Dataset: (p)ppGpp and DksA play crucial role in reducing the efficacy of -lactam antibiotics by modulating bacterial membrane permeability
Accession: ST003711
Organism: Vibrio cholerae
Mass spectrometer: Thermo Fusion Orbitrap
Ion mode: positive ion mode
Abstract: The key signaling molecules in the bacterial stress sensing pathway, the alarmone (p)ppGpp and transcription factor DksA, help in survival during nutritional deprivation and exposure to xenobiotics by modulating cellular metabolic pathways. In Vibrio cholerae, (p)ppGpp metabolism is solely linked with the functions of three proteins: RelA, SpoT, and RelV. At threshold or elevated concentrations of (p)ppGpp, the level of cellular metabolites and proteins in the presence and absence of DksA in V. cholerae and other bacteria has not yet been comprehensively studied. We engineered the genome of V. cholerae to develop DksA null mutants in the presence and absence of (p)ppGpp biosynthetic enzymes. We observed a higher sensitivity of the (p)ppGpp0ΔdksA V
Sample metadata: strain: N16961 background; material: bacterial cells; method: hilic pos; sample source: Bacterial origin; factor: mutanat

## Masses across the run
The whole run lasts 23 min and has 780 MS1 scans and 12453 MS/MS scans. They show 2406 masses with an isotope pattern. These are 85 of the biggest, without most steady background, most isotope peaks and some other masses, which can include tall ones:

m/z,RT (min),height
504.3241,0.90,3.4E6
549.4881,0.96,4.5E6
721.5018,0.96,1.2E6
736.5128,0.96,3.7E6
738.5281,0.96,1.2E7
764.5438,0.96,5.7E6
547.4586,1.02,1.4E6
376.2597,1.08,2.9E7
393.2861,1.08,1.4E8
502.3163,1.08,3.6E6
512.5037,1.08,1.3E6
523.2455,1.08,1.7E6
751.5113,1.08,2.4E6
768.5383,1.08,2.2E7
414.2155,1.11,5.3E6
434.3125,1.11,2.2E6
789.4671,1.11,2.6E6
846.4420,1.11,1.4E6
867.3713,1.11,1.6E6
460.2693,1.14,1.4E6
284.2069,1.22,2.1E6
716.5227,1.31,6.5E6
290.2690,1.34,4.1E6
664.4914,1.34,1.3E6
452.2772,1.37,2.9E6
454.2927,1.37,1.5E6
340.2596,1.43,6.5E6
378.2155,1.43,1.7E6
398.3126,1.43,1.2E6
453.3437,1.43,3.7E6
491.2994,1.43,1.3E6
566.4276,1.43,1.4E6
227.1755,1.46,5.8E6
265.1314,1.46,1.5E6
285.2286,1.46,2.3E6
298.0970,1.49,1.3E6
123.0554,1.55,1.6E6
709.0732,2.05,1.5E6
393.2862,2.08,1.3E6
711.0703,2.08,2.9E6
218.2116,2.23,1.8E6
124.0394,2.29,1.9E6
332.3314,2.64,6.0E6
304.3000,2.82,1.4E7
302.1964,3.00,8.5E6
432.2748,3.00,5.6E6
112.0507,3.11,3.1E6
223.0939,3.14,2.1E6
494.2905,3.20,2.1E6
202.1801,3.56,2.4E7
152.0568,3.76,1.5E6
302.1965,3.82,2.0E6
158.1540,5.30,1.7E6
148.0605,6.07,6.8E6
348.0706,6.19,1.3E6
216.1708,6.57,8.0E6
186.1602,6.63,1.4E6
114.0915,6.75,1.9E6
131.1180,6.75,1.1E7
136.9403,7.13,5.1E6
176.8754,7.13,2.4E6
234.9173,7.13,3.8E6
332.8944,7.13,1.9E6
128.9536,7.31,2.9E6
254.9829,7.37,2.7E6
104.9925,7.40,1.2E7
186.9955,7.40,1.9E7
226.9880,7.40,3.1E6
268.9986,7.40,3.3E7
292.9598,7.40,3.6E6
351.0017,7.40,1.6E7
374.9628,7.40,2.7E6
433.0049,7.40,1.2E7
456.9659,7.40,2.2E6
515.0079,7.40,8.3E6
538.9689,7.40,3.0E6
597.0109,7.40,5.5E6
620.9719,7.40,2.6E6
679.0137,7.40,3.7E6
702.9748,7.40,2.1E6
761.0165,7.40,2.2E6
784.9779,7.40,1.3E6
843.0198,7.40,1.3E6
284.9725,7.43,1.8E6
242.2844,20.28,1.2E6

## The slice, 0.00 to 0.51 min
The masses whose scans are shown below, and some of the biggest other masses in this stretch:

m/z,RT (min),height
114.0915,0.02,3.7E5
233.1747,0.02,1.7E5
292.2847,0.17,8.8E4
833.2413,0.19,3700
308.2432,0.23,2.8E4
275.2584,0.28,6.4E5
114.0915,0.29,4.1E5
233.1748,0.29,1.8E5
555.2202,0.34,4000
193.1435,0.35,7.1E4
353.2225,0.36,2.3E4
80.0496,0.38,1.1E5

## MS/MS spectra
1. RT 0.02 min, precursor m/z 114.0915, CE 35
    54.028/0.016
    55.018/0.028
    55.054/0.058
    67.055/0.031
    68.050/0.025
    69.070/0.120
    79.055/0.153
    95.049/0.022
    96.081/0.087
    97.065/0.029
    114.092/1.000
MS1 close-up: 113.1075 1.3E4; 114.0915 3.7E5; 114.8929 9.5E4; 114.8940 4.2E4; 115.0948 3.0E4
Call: The ion is C6H12NO+. (p = 1.00).
Fragment ions:
- 55.018: C3H3O+ (loss of C3H9N)
- 55.054: C4H7+ (loss of C2H5NO)
- 67.055: C5H7+ (loss of CH5NO)
- 68.050: C4H6N+ (loss of C2H6O)
- 69.070: C5H9+ (loss of CH3NO)
- 79.055: C6H7+ (loss of H2O + NH3)
- 96.081: C6H10N+ (loss of H2O)
- 97.065: C6H9O+ (loss of NH3)
- 114.092: C6H12NO+ (precursor)

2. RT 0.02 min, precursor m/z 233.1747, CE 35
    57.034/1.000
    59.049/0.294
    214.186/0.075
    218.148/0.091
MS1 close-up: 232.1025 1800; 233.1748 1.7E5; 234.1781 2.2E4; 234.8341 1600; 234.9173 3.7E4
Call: The ion is C12H25O4+. (p = 0.95).
Fragment ions:
- 57.034: C3H5O+
- 59.049: C3H7O+
Candidates, with the chance of each:
- CC=COC(C)COCC(C)OCC(C)O as [M+H]+ (in silico) 7%
- Tetrapropylene glycol, CC(O)COC(C)COC(C)COC(C)CO as [M+H-H2O]+ 4%
- other 89%

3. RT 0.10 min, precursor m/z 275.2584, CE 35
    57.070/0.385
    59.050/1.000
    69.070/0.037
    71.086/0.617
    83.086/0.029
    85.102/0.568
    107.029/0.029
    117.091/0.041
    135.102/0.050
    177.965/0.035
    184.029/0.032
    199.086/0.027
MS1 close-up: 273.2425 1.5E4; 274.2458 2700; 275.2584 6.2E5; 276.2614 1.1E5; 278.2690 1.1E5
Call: Ion C16H35O3+, likely [M+H]+ of C16H34O3; structure open. (p = 0.99).
Fragment ions:
- 57.070: C4H9+
- 59.050: C3H7O+
- 71.086: C5H11+
- 85.102: C6H13+
- 117.091: C6H13O2+
- 135.102: C6H15O3+
Candidates for C16H34O3 [M+H]+, with the chance of each:
- 1-(1-decoxypropan-2-yloxy)propan-2-ol, CCCCCCCCCCOCC(C)OCC(C)O 11%
- CC(C)CCCC(C)CCOCC(C)OCC(C)O (in silico) 8%
- other 81%

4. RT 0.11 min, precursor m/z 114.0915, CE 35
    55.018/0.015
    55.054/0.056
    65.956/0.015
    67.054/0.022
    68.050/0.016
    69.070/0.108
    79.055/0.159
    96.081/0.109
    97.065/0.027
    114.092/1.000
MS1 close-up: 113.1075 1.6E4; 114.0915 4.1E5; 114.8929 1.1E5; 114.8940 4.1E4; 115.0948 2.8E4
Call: The ion is C6H12NO+. (p = 1.00).
Fragment ions:
- 55.018: C3H3O+ (loss of C3H9N)
- 55.054: C4H7+ (loss of C2H5NO)
- 67.054: C5H7+ (loss of CH5NO)
- 68.050: C4H6N+ (loss of C2H6O)
- 69.070: C5H9+ (loss of CH3NO)
- 79.055: C6H7+ (loss of H2O + NH3)
- 96.081: C6H10N+ (loss of H2O)
- 97.065: C6H9O+ (loss of NH3)
- 114.092: C6H12NO+ (precursor)

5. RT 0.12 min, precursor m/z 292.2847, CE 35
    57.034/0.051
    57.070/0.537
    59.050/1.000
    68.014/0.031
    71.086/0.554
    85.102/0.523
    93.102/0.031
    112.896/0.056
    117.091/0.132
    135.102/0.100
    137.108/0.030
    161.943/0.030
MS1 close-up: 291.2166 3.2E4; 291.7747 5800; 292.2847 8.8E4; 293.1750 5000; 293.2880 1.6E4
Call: Ion C16H38NO3+, likely [M+NH4]+ of C16H34O3; structure open. (p = 0.95).
Fragment ions:
- 57.034: C3H5O+
- 57.070: C4H9+
- 59.050: C3H7O+
- 71.086: C5H11+
- 85.102: C6H13+
- 117.091: C6H13O2+
- 135.102: C6H15O3+

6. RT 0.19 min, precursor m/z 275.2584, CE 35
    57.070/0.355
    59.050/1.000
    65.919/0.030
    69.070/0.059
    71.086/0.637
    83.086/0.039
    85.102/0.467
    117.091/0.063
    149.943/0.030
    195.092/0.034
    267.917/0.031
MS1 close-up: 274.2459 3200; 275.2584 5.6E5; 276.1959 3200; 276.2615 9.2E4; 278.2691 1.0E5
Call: Ion C16H35O3+, likely [M+H]+ of C16H34O3; structure open. (p = 0.99).
Fragment ions:
- 57.070: C4H9+
- 59.050: C3H7O+
- 69.070: C5H9+
- 71.086: C5H11+
- 85.102: C6H13+
- 117.091: C6H13O2+
Candidates for C16H34O3 [M+H]+, with the chance of each:
- 1-(1-decoxypropan-2-yloxy)propan-2-ol, CCCCCCCCCCOCC(C)OCC(C)O 11%
- CC(C)CCCC(C)CCOCC(C)OCC(C)O (in silico) 8%
- other 81%

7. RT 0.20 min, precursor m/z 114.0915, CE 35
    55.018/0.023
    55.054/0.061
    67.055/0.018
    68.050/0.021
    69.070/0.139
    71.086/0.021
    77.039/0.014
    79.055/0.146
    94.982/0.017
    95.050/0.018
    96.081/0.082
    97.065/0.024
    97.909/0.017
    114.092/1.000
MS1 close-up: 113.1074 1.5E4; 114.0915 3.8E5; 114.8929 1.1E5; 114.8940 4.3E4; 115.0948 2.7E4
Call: The ion is C6H12NO+. (p = 1.00).
Fragment ions:
- 55.018: C3H3O+ (loss of C3H9N)
- 55.054: C4H7+ (loss of C2H5NO)
- 67.055: C5H7+ (loss of CH5NO)
- 68.050: C4H6N+ (loss of C2H6O)
- 69.070: C5H9+ (loss of CH3NO)
- 71.086: C5H11+ (loss of HNCO)
- 79.055: C6H7+ (loss of H2O + NH3)
- 96.081: C6H10N+ (loss of H2O)
- 97.065: C6H9O+ (loss of NH3)
- 114.092: C6H12NO+ (precursor)

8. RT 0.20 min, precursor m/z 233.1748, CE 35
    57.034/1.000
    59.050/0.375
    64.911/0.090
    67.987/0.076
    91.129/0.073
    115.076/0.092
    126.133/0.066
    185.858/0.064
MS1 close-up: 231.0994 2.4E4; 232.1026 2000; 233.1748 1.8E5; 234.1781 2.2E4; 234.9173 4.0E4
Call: The ion is C12H25O4+. (p = 0.98).
Fragment ions:
- 57.034: C3H5O+
- 59.050: C3H7O+
- 115.076: C6H11O2+
Candidates, with the chance of each:
- C=CCOCC(C)OCC(C)OCC(C)O as [M+H]+ 5%
- Tetrapropylene glycol, CC(O)COC(C)COC(C)COC(C)CO as [M+H-H2O]+ 5%
- other 90%

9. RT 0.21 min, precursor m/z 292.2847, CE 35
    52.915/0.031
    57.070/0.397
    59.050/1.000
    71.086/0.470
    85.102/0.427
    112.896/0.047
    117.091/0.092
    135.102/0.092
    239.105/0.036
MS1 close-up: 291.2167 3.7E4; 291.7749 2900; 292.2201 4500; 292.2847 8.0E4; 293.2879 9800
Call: Ion C16H38NO3+, likely [M+NH4]+ of C16H34O3; structure open. (p = 0.95).
Fragment ions:
- 57.070: C4H9+
- 59.050: C3H7O+
- 71.086: C5H11+
- 85.102: C6H13+
- 117.091: C6H13O2+
- 135.102: C6H15O3+

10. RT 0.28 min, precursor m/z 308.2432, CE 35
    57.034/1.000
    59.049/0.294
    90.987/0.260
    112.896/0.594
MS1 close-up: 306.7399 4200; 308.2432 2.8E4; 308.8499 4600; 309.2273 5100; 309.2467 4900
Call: The ion is C15H34NO5+. This ion alone may not settle the call. (p = 0.93).
Fragment ions:
- 57.034: C3H5O+
- 59.049: C3H7O+

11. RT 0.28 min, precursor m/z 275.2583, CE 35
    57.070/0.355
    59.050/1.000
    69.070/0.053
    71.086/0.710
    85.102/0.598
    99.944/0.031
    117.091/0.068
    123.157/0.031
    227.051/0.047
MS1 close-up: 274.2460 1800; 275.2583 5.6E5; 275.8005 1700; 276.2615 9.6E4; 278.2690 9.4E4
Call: Ion C16H35O3+, likely [M+H]+ of C16H34O3; structure open. (p = 0.99).
Fragment ions:
- 57.070: C4H9+
- 59.050: C3H7O+
- 69.070: C5H9+
- 71.086: C5H11+
- 85.102: C6H13+
- 117.091: C6H13O2+
Candidates for C16H34O3 [M+H]+, with the chance of each:
- 1-(1-decoxypropan-2-yloxy)propan-2-ol, CCCCCCCCCCOCC(C)OCC(C)O 11%
- CC(C)CCCC(C)CCOCC(C)OCC(C)O (in silico) 8%
- other 81%

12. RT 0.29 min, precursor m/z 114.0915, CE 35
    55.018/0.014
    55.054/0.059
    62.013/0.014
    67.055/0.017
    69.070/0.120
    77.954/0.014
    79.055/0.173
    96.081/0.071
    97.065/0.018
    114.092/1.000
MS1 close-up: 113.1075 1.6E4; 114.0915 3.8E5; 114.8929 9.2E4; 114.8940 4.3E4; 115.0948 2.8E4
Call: The ion is C6H12NO+. (p = 1.00).
Fragment ions:
- 55.018: C3H3O+ (loss of C3H9N)
- 55.054: C4H7+ (loss of C2H5NO)
- 67.055: C5H7+ (loss of CH5NO)
- 69.070: C5H9+ (loss of CH3NO)
- 79.055: C6H7+ (loss of H2O + NH3)
- 96.081: C6H10N+ (loss of H2O)
- 97.065: C6H9O+ (loss of NH3)
- 114.092: C6H12NO+ (precursor)

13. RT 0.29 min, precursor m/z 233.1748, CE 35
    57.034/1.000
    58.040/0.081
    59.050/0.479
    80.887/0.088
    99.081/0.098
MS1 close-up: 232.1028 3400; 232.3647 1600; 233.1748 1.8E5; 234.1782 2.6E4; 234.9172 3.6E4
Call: The ion is C12H25O4+. (p = 0.99).
Fragment ions:
- 57.034: C3H5O+
- 59.050: C3H7O+
- 99.081: C6H11O+
Candidates, with the chance of each:
- C=CCOCC(C)OCC(C)OCC(C)O as [M+H]+ 15%
- Tetrapropylene glycol, CC(O)COC(C)COC(C)COC(C)CO as [M+H-H2O]+ 5%
- other 80%

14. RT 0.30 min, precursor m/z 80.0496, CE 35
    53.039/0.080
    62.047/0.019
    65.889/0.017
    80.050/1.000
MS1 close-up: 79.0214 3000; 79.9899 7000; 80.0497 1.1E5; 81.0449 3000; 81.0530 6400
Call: The ion is C5H6N+. (p = 1.00).
Fragment ions:
- 53.039: C4H5+ (loss of HCN)
- 80.050: C5H6N+ (precursor)

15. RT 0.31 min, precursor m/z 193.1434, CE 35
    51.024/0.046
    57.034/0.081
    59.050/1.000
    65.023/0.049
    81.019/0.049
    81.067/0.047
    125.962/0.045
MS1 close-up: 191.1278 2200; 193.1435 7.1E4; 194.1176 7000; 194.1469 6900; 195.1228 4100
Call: Ion C9H21O4+, likely [M+H]+ of C9H20O4; structure open. (p = 0.96).
Fragment ions:
- 51.024: C4H3+
- 57.034: C3H5O+
- 59.050: C3H7O+
- 65.023: CH5O3+
Candidates for C9H20O4 [M+H]+, with the chance of each:
- 2-[2-(2-hydroxypropoxy)propoxy]propan-1-ol, CC(O)COC(C)COC(C)CO 19%
- 1-[2-(2-hydroxypropoxy)propoxy]propan-2-ol, CC(O)COCC(C)OCC(C)O 10%
- 3-[3-(3-hydroxypropoxy)propoxy]propan-1-ol, OCCCOCCCOCCCO 7%
- other 64%

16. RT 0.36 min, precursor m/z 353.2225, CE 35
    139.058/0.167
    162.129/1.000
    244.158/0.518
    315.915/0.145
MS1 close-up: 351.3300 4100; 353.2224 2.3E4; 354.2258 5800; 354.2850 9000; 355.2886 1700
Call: The ion is C22H29N2O2+. (p = 0.93).
Fragment ions:
- 162.129: C11H16N+
- 244.158: C15H20N2O+•

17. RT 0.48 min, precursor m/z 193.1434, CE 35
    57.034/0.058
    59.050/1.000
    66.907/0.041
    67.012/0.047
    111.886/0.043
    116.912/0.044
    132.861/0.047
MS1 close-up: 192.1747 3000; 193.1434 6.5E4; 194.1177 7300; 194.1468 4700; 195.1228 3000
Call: The ion is C9H21O4+. (p = 0.94).
Fragment ions:
- 57.034: C3H5O+
- 59.050: C3H7O+
Candidates for C9H20O4 [M+H]+, with the chance of each:
- 2-[2-(2-hydroxypropoxy)propoxy]propan-1-ol, CC(O)COC(C)COC(C)CO 26%
- CC(CO)OCCCOCCCO (in silico) 4%
- CCOCCC(OCC)OCCO (in silico) 3%
- other 67%

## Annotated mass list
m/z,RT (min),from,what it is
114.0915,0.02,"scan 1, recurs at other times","C6H12NO+ (perhaps background, or a peak's tail)"
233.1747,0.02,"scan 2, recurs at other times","C12H25O4+ (perhaps background, or a peak's tail)"
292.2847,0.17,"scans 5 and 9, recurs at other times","probably C16H34O3 [M+NH4]+ (perhaps background, or a peak's tail)"
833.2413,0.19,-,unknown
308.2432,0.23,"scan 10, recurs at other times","probably C15H34NO5+ (perhaps background, or a peak's tail)"
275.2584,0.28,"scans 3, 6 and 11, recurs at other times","probably C16H34O3 [M+H]+ (perhaps background, or a peak's tail)"
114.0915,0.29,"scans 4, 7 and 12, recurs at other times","C6H12NO+ (perhaps background, or a peak's tail)"
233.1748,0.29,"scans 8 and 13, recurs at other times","C12H25O4+ (perhaps background, or a peak's tail)"
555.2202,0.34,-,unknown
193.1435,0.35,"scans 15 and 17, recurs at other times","probably C9H20O4 [M+H]+ (perhaps background, or a peak's tail)"
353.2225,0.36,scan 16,C22H29N2O2+
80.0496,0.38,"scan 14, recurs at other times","C5H6N+ (perhaps background, or a peak's tail)"